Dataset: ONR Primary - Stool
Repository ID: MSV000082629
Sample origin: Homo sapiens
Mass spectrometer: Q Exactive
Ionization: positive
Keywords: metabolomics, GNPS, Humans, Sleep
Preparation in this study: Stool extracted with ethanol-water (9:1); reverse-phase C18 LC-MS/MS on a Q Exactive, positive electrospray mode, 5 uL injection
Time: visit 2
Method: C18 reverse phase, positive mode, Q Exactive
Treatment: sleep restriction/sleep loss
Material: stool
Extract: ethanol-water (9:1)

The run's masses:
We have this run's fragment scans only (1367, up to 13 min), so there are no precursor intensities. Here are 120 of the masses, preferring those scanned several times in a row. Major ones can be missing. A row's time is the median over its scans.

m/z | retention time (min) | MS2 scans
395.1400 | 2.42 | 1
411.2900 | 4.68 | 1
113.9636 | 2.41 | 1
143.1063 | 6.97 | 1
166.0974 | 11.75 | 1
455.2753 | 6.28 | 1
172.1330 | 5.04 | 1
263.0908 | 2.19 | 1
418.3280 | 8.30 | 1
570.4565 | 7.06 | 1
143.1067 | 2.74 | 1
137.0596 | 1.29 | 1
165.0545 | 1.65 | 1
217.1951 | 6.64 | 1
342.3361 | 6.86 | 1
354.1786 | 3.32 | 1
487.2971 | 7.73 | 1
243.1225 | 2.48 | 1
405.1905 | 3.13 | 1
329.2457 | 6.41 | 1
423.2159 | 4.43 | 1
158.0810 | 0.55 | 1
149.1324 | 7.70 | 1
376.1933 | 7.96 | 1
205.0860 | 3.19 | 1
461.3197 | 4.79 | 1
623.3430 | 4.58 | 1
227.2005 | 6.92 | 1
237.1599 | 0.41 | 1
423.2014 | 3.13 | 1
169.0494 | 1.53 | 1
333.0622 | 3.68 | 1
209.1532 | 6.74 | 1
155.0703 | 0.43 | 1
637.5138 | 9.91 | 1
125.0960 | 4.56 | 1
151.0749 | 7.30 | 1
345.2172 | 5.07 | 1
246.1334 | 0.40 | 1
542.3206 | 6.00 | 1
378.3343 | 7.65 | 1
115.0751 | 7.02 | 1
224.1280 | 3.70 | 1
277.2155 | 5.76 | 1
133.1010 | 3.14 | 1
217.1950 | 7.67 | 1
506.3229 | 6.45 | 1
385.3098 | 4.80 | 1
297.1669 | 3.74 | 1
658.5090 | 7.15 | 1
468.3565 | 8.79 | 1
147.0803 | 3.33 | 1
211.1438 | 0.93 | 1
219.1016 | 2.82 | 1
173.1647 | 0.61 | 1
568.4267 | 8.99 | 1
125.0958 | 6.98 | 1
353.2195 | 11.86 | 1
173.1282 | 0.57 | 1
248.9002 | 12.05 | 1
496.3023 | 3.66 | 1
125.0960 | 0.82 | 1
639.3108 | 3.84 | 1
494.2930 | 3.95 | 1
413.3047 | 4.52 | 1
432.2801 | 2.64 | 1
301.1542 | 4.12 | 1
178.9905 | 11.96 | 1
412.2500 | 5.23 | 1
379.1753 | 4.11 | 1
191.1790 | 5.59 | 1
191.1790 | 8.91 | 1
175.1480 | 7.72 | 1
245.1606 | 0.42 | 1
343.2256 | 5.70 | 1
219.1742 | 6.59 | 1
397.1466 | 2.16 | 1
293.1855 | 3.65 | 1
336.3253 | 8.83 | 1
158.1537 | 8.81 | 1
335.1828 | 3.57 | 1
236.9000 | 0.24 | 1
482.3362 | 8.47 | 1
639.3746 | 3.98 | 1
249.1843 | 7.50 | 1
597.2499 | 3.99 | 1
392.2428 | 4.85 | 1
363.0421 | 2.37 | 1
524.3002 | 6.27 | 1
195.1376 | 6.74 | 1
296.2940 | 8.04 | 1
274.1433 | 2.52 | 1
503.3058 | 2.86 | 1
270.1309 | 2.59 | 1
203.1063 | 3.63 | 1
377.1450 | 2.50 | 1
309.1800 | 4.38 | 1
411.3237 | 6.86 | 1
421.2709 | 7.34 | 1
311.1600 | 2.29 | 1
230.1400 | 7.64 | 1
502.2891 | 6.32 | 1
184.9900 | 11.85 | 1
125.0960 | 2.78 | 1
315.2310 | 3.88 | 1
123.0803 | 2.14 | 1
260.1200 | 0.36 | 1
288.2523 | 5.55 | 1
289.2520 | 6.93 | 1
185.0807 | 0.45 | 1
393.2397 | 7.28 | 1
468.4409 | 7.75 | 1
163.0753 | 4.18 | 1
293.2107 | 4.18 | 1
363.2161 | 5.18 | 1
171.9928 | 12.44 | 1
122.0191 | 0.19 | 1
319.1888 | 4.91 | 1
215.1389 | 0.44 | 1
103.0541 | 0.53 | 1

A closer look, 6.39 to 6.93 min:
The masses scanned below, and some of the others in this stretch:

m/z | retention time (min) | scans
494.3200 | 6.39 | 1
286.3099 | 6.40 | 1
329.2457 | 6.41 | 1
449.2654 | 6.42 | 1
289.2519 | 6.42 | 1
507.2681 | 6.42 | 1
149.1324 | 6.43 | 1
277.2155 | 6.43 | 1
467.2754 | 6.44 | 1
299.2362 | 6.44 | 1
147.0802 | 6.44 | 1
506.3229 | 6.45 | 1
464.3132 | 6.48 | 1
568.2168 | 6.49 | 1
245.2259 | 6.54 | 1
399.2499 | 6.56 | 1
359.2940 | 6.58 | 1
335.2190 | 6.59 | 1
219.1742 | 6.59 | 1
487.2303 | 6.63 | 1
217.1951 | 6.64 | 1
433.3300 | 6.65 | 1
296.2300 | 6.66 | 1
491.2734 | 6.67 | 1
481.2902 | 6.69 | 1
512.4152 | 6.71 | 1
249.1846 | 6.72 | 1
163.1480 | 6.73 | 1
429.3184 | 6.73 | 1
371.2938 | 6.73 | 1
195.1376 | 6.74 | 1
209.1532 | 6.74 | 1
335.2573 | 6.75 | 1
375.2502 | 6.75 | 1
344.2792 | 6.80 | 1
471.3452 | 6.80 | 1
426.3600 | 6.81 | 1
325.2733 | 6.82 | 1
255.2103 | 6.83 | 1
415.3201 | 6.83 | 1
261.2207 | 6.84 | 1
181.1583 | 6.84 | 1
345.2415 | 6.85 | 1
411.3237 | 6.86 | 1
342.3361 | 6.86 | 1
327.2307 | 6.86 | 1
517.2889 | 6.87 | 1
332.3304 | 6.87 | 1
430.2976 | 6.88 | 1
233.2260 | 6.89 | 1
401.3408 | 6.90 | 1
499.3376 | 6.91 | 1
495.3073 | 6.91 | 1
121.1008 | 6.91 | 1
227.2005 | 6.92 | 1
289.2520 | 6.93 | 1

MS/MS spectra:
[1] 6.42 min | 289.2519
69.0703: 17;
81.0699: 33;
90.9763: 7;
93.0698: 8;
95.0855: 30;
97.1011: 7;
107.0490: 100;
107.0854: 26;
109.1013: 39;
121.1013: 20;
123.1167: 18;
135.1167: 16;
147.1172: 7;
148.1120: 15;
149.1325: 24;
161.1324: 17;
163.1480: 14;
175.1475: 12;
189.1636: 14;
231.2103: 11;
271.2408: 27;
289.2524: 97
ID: Ion formula C20H33O+; adduct and structure open. Confidence 1.00.
Annotated peaks: 289.2524 C20H33O+ precursor; 271.2408 C20H31+; 231.2103 C17H27+; 189.1636 C14H21+; 175.1475 C13H19+; 163.1480 C12H19+; 161.1324 C12H17+; 149.1325 C11H17+; 147.1172 C11H15+; 135.1167 C10H15+; 123.1167 C9H15+; 121.1013 C9H13+; 109.1013 C8H13+; 107.0854 C8H11+; 107.0490 C7H7O+; 97.1011 C7H13+; 95.0855 C7H11+; 93.0698 C7H9+; 81.0699 C6H9+; 69.0703 C5H9+

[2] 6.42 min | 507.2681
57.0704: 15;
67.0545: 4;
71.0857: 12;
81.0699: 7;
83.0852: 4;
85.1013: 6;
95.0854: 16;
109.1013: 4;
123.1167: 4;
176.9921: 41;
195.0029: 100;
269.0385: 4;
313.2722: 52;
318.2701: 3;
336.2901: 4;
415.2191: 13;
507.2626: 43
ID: Lipid LPG 16:0 (C22H45O9P, [M+Na]+); chains and positions are not fixed. Confidence 0.91.
Annotated peaks: 195.0029 C3H9NaO6P+; 176.9921 C3H7NaO5P+; 95.0854 C7H11+; 85.1013 C6H13+; 81.0699 C6H9+; 71.0857 C5H11+; 57.0704 C4H9+

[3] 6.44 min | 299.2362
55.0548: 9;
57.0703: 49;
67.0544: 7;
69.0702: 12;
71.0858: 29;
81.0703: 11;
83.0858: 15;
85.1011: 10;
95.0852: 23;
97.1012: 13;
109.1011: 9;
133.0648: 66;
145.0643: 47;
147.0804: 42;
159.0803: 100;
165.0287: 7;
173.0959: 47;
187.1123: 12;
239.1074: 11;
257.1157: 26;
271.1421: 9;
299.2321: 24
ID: Tentative composition C21H31O+. Confidence 0.83.
Annotated peaks: 187.1123 C13H15O+; 173.0959 C12H13O+; 159.0803 C11H11O+; 147.0804 C10H11O+; 145.0643 C10H9O+; 133.0648 C9H9O+; 109.1011 C8H13+; 97.1012 C7H13+; 95.0852 C7H11+; 85.1011 C6H13+; 83.0858 C6H11+; 81.0703 C6H9+; 71.0858 C5H11+; 69.0702 C5H9+; 67.0544 C5H7+; 57.0703 C4H9+; 55.0548 C4H7+

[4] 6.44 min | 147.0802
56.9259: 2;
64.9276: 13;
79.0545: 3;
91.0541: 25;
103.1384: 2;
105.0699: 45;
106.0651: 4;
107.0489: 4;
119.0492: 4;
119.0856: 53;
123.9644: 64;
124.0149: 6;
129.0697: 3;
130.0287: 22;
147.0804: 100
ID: Ion formula C10H11O+; adduct and structure open. Confidence 1.00.
Candidates for C10H12O2 [M+H-H2O]+, with the chance of each: 4-Isopropylbenzoic acid, CC(C)c1ccc(C(=O)O)cc1 0.05; Thymoquinone, CC1=CC(=O)C(C(C)C)=CC1=O 0.03; 2,4,6-trimethylbenzoic acid, Cc1cc(C)c(C(=O)O)c(C)c1 0.03; not listed 0.89
Annotated peaks: 147.0804 C10H11O+ precursor; 119.0856 C9H11+; 119.0492 C8H7O+; 107.0489 C7H7O+; 105.0699 C8H9+; 91.0541 C7H7+; 79.0545 C6H7+

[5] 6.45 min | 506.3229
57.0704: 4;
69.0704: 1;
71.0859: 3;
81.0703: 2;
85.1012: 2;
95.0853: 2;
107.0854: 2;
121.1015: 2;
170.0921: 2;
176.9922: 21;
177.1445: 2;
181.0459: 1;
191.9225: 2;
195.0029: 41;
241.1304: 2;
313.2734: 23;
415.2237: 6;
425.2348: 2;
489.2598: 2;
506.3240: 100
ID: Ion formula C30H45NNaO4+; adduct and structure open. Another ion of the same compound would help confirm this.

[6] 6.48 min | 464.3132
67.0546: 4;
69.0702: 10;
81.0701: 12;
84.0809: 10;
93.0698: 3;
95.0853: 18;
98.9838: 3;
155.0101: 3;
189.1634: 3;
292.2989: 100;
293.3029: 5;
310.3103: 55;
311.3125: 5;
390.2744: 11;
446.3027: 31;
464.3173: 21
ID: Ion C23H47NO6P+, likely [M+H]+ of C23H46NO6P; structure open. Confidence 0.96.
Candidates for C23H46NO6P [M+H]+, with the chance of each: CCCCCC=CCC=CCCCCCCCCNCCOP(=O)(O)OCC(O)CO (in silico) 0.13; not listed 0.87
Annotated peaks: 464.3173 C23H47NO6P+ precursor; 446.3027 C23H45NO5P+; 310.3103 C20H40NO+; 292.2989 C20H38N+; 95.0853 C7H11+; 84.0809 C5H10N+; 81.0701 C6H9+; 69.0702 C5H9+; 67.0546 C5H7+

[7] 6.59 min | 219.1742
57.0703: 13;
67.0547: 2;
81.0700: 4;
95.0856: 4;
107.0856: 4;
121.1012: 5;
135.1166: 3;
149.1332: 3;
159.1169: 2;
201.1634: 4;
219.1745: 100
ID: Ion formula C15H23O+; adduct and structure open. Confidence 1.00.
Annotated peaks: 219.1745 C15H23O+ precursor; 201.1634 C15H21+; 159.1169 C12H15+; 149.1332 C11H17+; 135.1166 C10H15+; 121.1012 C9H13+; 107.0856 C8H11+; 95.0856 C7H11+; 81.0700 C6H9+; 67.0547 C5H7+; 57.0703 C4H9+

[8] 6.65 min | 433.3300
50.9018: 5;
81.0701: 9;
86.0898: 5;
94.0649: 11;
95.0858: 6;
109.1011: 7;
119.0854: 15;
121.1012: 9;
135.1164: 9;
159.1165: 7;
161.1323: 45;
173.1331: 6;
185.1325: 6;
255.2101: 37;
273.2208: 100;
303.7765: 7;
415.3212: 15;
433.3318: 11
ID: Ion formula C27H45O4+; adduct and structure open. Confidence 1.00.
Annotated peaks: 433.3318 C27H45O4+ precursor; 415.3212 C27H43O3+; 273.2208 C19H29O+; 255.2101 C19H27+; 185.1325 C14H17+; 173.1331 C13H17+; 161.1323 C12H17+; 159.1165 C12H15+; 135.1164 C10H15+; 121.1012 C9H13+; 119.0854 C9H11+; 109.1011 C8H13+; 95.0858 C7H11+; 81.0701 C6H9+

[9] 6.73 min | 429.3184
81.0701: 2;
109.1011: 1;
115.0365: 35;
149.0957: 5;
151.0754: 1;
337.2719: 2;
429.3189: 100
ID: Ion C22H46NaO6+, likely [M+Na]+ of C22H46O6; structure open. Confidence 0.96.
Annotated peaks: 429.3189 C22H46NaO6+ precursor; 337.2719 C19H38NaO3+; 149.0957 C10H13O+; 115.0365 C3H8NaO3+; 81.0701 C6H9+

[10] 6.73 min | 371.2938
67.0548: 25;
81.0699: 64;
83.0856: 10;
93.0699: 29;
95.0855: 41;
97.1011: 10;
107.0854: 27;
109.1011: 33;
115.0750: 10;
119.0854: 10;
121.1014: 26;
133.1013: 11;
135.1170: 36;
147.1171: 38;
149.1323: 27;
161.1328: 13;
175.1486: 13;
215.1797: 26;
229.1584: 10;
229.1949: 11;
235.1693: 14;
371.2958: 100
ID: [M+H-2H2O]+ of C25H42O4; probably Methyl Deoxycholate, COC(=O)CCC(C)C1CCC2C3CCC4CC(O)CCC4(C)C3CC(O)C12C or a near isomer. Confidence 0.81.
Candidates, with the chance of each: Methyl Deoxycholate, COC(=O)CCC(C)C1CCC2C3CCC4CC(O)CCC4(C)C3CC(O)C12C as [M+H-2H2O]+ 0.23; COC(=O)CCC(C)C1CCC2C3C(O)CC4CC(O)CCC4(C)C3CCC12C as [M+H-2H2O]+ 0.06; COC(=O)CCC(C)C1CCC2C3CCC4C=CCCC4(C)C3CC(O)C12C as [M+H-H2O]+ 0.05; COC(=O)CCC(C)C1CCC2C3CCC4CC(O)CCC4(C)C3C(O)CC12C as [M+H-2H2O]+ 0.05; CC(CCC(=O)O)C1(C)CCC2C3C(O)CC4CC(O)CCC4(C)C3CCC21C as [M+H-2H2O]+ 0.03; not listed 0.58
Annotated peaks: 371.2958 C25H39O2+ precursor; 235.1693 C15H23O2+; 229.1949 C17H25+; 229.1584 C16H21O+; 215.1797 C16H23+; 175.1486 C13H19+; 161.1328 C12H17+; 149.1323 C11H17+; 147.1171 C11H15+; 135.1170 C10H15+; 133.1013 C10H13+; 121.1014 C9H13+; 119.0854 C9H11+; 115.0750 C6H11O2+; 109.1011 C8H13+; 107.0854 C8H11+; 97.1011 C7H13+; 95.0855 C7H11+; 93.0699 C7H9+; 83.0856 C6H11+; 81.0699 C6H9+; 67.0548 C5H7+

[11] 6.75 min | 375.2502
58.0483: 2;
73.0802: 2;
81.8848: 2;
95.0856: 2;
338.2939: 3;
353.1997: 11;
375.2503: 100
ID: Ion formula C21H36NaO4+; adduct and structure open. Another ion of the same compound would help confirm this.

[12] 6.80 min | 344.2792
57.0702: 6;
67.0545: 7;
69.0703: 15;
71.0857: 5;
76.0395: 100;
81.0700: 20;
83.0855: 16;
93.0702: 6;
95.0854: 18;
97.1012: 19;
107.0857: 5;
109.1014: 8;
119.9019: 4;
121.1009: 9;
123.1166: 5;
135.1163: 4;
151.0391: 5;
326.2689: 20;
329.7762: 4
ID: Ion formula C19H38NO4+; adduct and structure open. Confidence 1.00.
Annotated peaks: 326.2689 C19H36NO3+; 135.1163 C10H15+; 123.1166 C9H15+; 121.1009 C9H13+; 109.1014 C8H13+; 107.0857 C8H11+; 97.1012 C7H13+; 95.0854 C7H11+; 93.0702 C7H9+; 83.0855 C6H11+; 81.0700 C6H9+; 76.0395 C2H6NO2+; 71.0857 C5H11+; 69.0703 C5H9+; 67.0545 C5H7+; 57.0702 C4H9+

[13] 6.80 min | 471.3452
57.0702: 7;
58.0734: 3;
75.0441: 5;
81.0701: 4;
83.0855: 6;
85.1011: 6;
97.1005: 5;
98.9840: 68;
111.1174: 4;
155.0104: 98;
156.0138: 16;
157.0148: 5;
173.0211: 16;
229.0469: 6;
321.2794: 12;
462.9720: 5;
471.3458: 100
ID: Fragments with one fitting formula: 85.1011 C6H13+, 83.0855 C6H11+, 75.0441 C3H7O2+, 57.0702 C4H9+.

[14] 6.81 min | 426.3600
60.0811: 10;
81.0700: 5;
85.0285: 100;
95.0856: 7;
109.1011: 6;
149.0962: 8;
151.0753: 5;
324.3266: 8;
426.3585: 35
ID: Fragments with one fitting formula: 149.0962 C10H13O+, 109.1011 C8H13+, 95.0856 C7H11+, 85.0285 C4H5O2+, 81.0700 C6H9+, 60.0811 C3H10N+. Possible markers: 85.0285 (the acylcarnitine marker).

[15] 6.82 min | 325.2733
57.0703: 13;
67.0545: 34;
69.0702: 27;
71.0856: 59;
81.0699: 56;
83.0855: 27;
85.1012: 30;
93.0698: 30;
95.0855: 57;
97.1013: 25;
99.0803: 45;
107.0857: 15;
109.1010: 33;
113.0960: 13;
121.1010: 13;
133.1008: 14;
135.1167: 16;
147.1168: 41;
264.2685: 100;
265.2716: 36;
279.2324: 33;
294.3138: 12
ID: Tentative composition C20H37O3+. Confidence 0.72.
Annotated peaks: 279.2324 C18H31O2+; 147.1168 C11H15+; 135.1167 C10H15+; 133.1008 C10H13+; 121.1010 C9H13+; 113.0960 C7H13O+; 109.1010 C8H13+; 107.0857 C8H11+; 99.0803 C6H11O+; 97.1013 C7H13+; 95.0855 C7H11+; 93.0698 C7H9+; 85.1012 C6H13+; 83.0855 C6H11+; 81.0699 C6H9+; 71.0856 C5H11+; 69.0702 C5H9+; 67.0545 C5H7+; 57.0703 C4H9+

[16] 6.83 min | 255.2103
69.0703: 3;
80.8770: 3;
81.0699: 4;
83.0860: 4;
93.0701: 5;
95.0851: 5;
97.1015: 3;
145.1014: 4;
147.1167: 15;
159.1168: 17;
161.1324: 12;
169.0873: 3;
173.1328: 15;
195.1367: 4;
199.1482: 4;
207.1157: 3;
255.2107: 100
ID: Ion formula C19H27+; adduct and structure open. Confidence 1.00.
Annotated peaks: 255.2107 C19H27+ precursor; 199.1482 C15H19+; 173.1328 C13H17+; 161.1324 C12H17+; 159.1168 C12H15+; 147.1167 C11H15+; 145.1014 C11H13+; 97.1015 C7H13+; 95.0851 C7H11+; 93.0701 C7H9+; 83.0860 C6H11+; 81.0699 C6H9+; 69.0703 C5H9+

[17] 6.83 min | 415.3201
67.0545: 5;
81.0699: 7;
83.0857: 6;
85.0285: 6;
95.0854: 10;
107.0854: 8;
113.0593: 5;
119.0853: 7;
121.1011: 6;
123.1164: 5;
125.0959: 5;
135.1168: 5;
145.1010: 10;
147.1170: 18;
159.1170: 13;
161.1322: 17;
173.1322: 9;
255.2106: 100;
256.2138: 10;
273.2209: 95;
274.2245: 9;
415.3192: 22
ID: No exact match. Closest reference: Tigogenin, CC1CCC2(OC1)OC1CC3C4CCC5CC(O)CCC5(C)C4CCC3(C)C1C2C ([M+H]+ 417.3363), shifted by -2.0157 (-H2). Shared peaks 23, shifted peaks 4. Ion C27H43O3+, neutral C27H42O3. Probably two fewer hydrogens (one more ring or double bond); the site is not known. The formula is firmer than the structure.
Annotated peaks: 415.3192 C27H43O3+ precursor; 273.2209 C19H29O+; 255.2106 C19H27+; 173.1322 C13H17+; 161.1322 C12H17+; 159.1170 C12H15+; 147.1170 C11H15+; 145.1010 C11H13+; 135.1168 C10H15+; 125.0959 C8H13O+; 123.1164 C9H15+; 121.1011 C9H13+; 119.0853 C9H11+; 107.0854 C8H11+; 95.0854 C7H11+; 83.0857 C6H11+; 81.0699 C6H9+; 67.0545 C5H7+

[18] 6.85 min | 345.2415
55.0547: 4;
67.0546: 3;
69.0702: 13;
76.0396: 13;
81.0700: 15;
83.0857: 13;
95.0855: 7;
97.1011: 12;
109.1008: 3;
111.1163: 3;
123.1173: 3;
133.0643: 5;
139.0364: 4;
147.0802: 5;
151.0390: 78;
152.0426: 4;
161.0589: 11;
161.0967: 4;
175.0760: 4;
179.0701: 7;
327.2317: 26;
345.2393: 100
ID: Precursor loses H2O to 327.2317. Fragments with one fitting formula: 97.1011 C7H13+, 95.0855 C7H11+, 83.0857 C6H11+, 81.0700 C6H9+, 76.0396 C2H6NO2+, 69.0702 C5H9+.

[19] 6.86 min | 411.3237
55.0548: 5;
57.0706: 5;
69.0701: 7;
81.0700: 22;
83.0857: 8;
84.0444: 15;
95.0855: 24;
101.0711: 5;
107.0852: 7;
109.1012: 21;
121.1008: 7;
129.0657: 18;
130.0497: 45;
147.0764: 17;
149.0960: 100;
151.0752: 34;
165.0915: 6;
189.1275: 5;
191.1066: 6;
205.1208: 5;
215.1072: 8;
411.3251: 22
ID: Fragments with one fitting formula: 165.0915 C10H13O2+, 149.0960 C10H13O+, 147.0764 C5H11N2O3+, 130.0497 C5H8NO3+, 129.0657 C5H9N2O2+, 121.1008 C9H13+, 109.1012 C8H13+, 107.0852 C8H11+, 95.0855 C7H11+, 84.0444 C4H6NO+, 83.0857 C6H11+, 81.0700 C6H9+, 69.0701 C5H9+, 55.0548 C4H7+.

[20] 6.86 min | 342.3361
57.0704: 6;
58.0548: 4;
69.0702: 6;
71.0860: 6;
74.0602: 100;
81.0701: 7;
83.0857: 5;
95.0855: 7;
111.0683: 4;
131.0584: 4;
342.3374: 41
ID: Ion C21H44NO2+, likely [M+H]+ of C21H43NO2; structure open. Confidence 0.87.
Annotated peaks: 342.3374 C21H44NO2+ precursor; 95.0855 C7H11+; 83.0857 C6H11+; 81.0701 C6H9+; 74.0602 C3H8NO+; 71.0860 C5H11+; 69.0702 C5H9+; 57.0704 C4H9+

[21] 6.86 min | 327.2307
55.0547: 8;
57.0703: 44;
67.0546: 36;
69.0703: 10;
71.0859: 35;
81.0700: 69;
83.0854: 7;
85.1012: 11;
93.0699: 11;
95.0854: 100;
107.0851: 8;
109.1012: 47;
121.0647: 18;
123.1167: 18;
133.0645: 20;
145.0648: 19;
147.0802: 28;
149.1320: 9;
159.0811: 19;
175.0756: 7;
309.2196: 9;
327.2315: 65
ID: Ion formula C22H31O2+; adduct and structure open. Confidence 1.00.
Annotated peaks: 327.2315 C22H31O2+ precursor; 175.0756 C11H11O2+; 159.0811 C11H11O+; 149.1320 C11H17+; 147.0802 C10H11O+; 145.0648 C10H9O+; 133.0645 C9H9O+; 123.1167 C9H15+; 121.0647 C8H9O+; 109.1012 C8H13+; 107.0851 C8H11+; 95.0854 C7H11+; 93.0699 C7H9+; 85.1012 C6H13+; 83.0854 C6H11+; 81.0700 C6H9+; 71.0859 C5H11+; 69.0703 C5H9+; 67.0546 C5H7+; 57.0703 C4H9+; 55.0547 C4H7+

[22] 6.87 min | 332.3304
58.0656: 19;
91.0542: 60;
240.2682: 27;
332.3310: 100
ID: Ion formula C23H42N+; adduct and structure open. Confidence 1.00.
Annotated peaks: 332.3310 C23H42N+ precursor; 240.2682 C16H34N+; 91.0542 C7H7+; 58.0656 C3H8N+

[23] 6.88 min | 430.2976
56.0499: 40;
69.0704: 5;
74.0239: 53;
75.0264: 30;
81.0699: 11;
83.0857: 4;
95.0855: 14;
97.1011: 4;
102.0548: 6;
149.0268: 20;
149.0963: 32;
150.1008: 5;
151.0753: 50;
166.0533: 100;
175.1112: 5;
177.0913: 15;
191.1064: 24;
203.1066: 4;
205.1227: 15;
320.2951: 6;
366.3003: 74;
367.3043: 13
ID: Ion C23H44NO4S+, likely [M+H]+ of C23H43NO4S; structure open. Confidence 0.96.
Annotated peaks: 366.3003 C22H40NO3+; 320.2951 C21H38NO+; 205.1227 C13H17O2+; 191.1064 C12H15O2+; 177.0913 C11H13O2+; 175.1112 C12H15O+; 166.0533 C5H12NO3S+; 151.0753 C9H11O2+; 149.0963 C10H13O+; 149.0268 C5H9O3S+; 102.0548 C4H8NO2+; 97.1011 C7H13+; 95.0855 C7H11+; 83.0857 C6H11+; 81.0699 C6H9+; 75.0264 C3H7S+; 74.0239 C2H4NO2+; 69.0704 C5H9+; 56.0499 C3H6N+

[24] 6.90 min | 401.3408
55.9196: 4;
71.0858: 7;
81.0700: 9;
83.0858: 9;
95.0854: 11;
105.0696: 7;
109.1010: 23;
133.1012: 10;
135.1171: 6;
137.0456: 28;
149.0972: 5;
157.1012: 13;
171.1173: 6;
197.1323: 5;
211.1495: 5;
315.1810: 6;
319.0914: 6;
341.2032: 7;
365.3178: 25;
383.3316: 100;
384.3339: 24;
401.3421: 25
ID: Ion formula C27H45O2+; adduct and structure open. Confidence 1.00.
Annotated peaks: 401.3421 C27H45O2+ precursor; 383.3316 C27H43O+; 197.1323 C15H17+; 171.1173 C13H15+; 157.1012 C12H13+; 135.1171 C10H15+; 133.1012 C10H13+; 109.1010 C8H13+; 105.0696 C8H9+; 95.0854 C7H11+; 83.0858 C6H11+; 81.0700 C6H9+; 71.0858 C5H11+

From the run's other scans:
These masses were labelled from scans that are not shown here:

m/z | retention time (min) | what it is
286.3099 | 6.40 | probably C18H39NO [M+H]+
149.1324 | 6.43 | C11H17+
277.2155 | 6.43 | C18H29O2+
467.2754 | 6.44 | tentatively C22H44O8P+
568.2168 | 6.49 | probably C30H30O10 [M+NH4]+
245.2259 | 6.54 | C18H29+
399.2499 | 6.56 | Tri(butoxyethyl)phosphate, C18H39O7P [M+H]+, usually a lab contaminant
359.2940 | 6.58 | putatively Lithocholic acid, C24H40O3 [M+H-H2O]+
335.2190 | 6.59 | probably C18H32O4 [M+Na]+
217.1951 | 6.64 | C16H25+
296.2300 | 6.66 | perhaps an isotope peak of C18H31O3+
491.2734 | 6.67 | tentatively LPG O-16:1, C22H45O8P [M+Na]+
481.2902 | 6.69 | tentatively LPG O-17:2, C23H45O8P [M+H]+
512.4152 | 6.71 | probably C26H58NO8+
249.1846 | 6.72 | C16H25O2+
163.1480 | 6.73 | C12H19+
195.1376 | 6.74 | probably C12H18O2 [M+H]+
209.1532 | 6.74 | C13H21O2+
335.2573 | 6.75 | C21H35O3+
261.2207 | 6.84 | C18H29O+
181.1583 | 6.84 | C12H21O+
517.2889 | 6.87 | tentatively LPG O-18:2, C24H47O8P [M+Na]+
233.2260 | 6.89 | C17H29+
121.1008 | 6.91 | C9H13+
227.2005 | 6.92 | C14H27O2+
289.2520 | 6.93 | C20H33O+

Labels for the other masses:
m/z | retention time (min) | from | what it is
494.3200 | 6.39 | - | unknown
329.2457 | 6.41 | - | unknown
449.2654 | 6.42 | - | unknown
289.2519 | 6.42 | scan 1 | C20H33O+
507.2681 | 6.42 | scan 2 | LPG 16:0, C22H45O9P [M+Na]+
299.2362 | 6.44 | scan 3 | tentatively C21H31O+
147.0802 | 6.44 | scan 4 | C10H11O+
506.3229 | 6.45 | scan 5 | probably C30H45NNaO4+
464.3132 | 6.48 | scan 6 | probably C23H46NO6P [M+H]+
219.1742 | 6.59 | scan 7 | C15H23O+
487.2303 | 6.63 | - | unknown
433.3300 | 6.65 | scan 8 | C27H45O4+
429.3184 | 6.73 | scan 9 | probably C22H46O6 [M+Na]+
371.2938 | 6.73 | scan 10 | likely Methyl Deoxycholate or an isomer, C25H42O4 [M+H-2H2O]+
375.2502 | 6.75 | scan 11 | probably C21H36NaO4+
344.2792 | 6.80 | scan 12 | C19H38NO4+
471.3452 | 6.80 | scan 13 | unknown
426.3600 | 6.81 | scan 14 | unknown
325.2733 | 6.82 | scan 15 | tentatively C20H37O3+
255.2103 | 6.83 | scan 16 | C19H27+
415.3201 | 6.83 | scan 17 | probably C27H42O3 [M+H]+
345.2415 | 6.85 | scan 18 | unknown
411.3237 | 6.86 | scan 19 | unknown
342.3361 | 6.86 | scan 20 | probably C21H43NO2 [M+H]+
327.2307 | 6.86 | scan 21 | C22H31O2+
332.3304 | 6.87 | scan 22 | C23H42N+
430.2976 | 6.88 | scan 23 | probably C23H43NO4S [M+H]+
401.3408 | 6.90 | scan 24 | C27H45O2+
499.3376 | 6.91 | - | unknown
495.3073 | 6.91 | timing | probably [M+H]+ of the molecule that gives 517.2889 (tentatively LPG O-18:2)

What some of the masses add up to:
- At 6.87 min, 2 masses probably come from one molecule, tentatively LPG O-18:2 (C24H47O8P): 517.2889 [M+Na]+ and 495.3073 [M+H]+.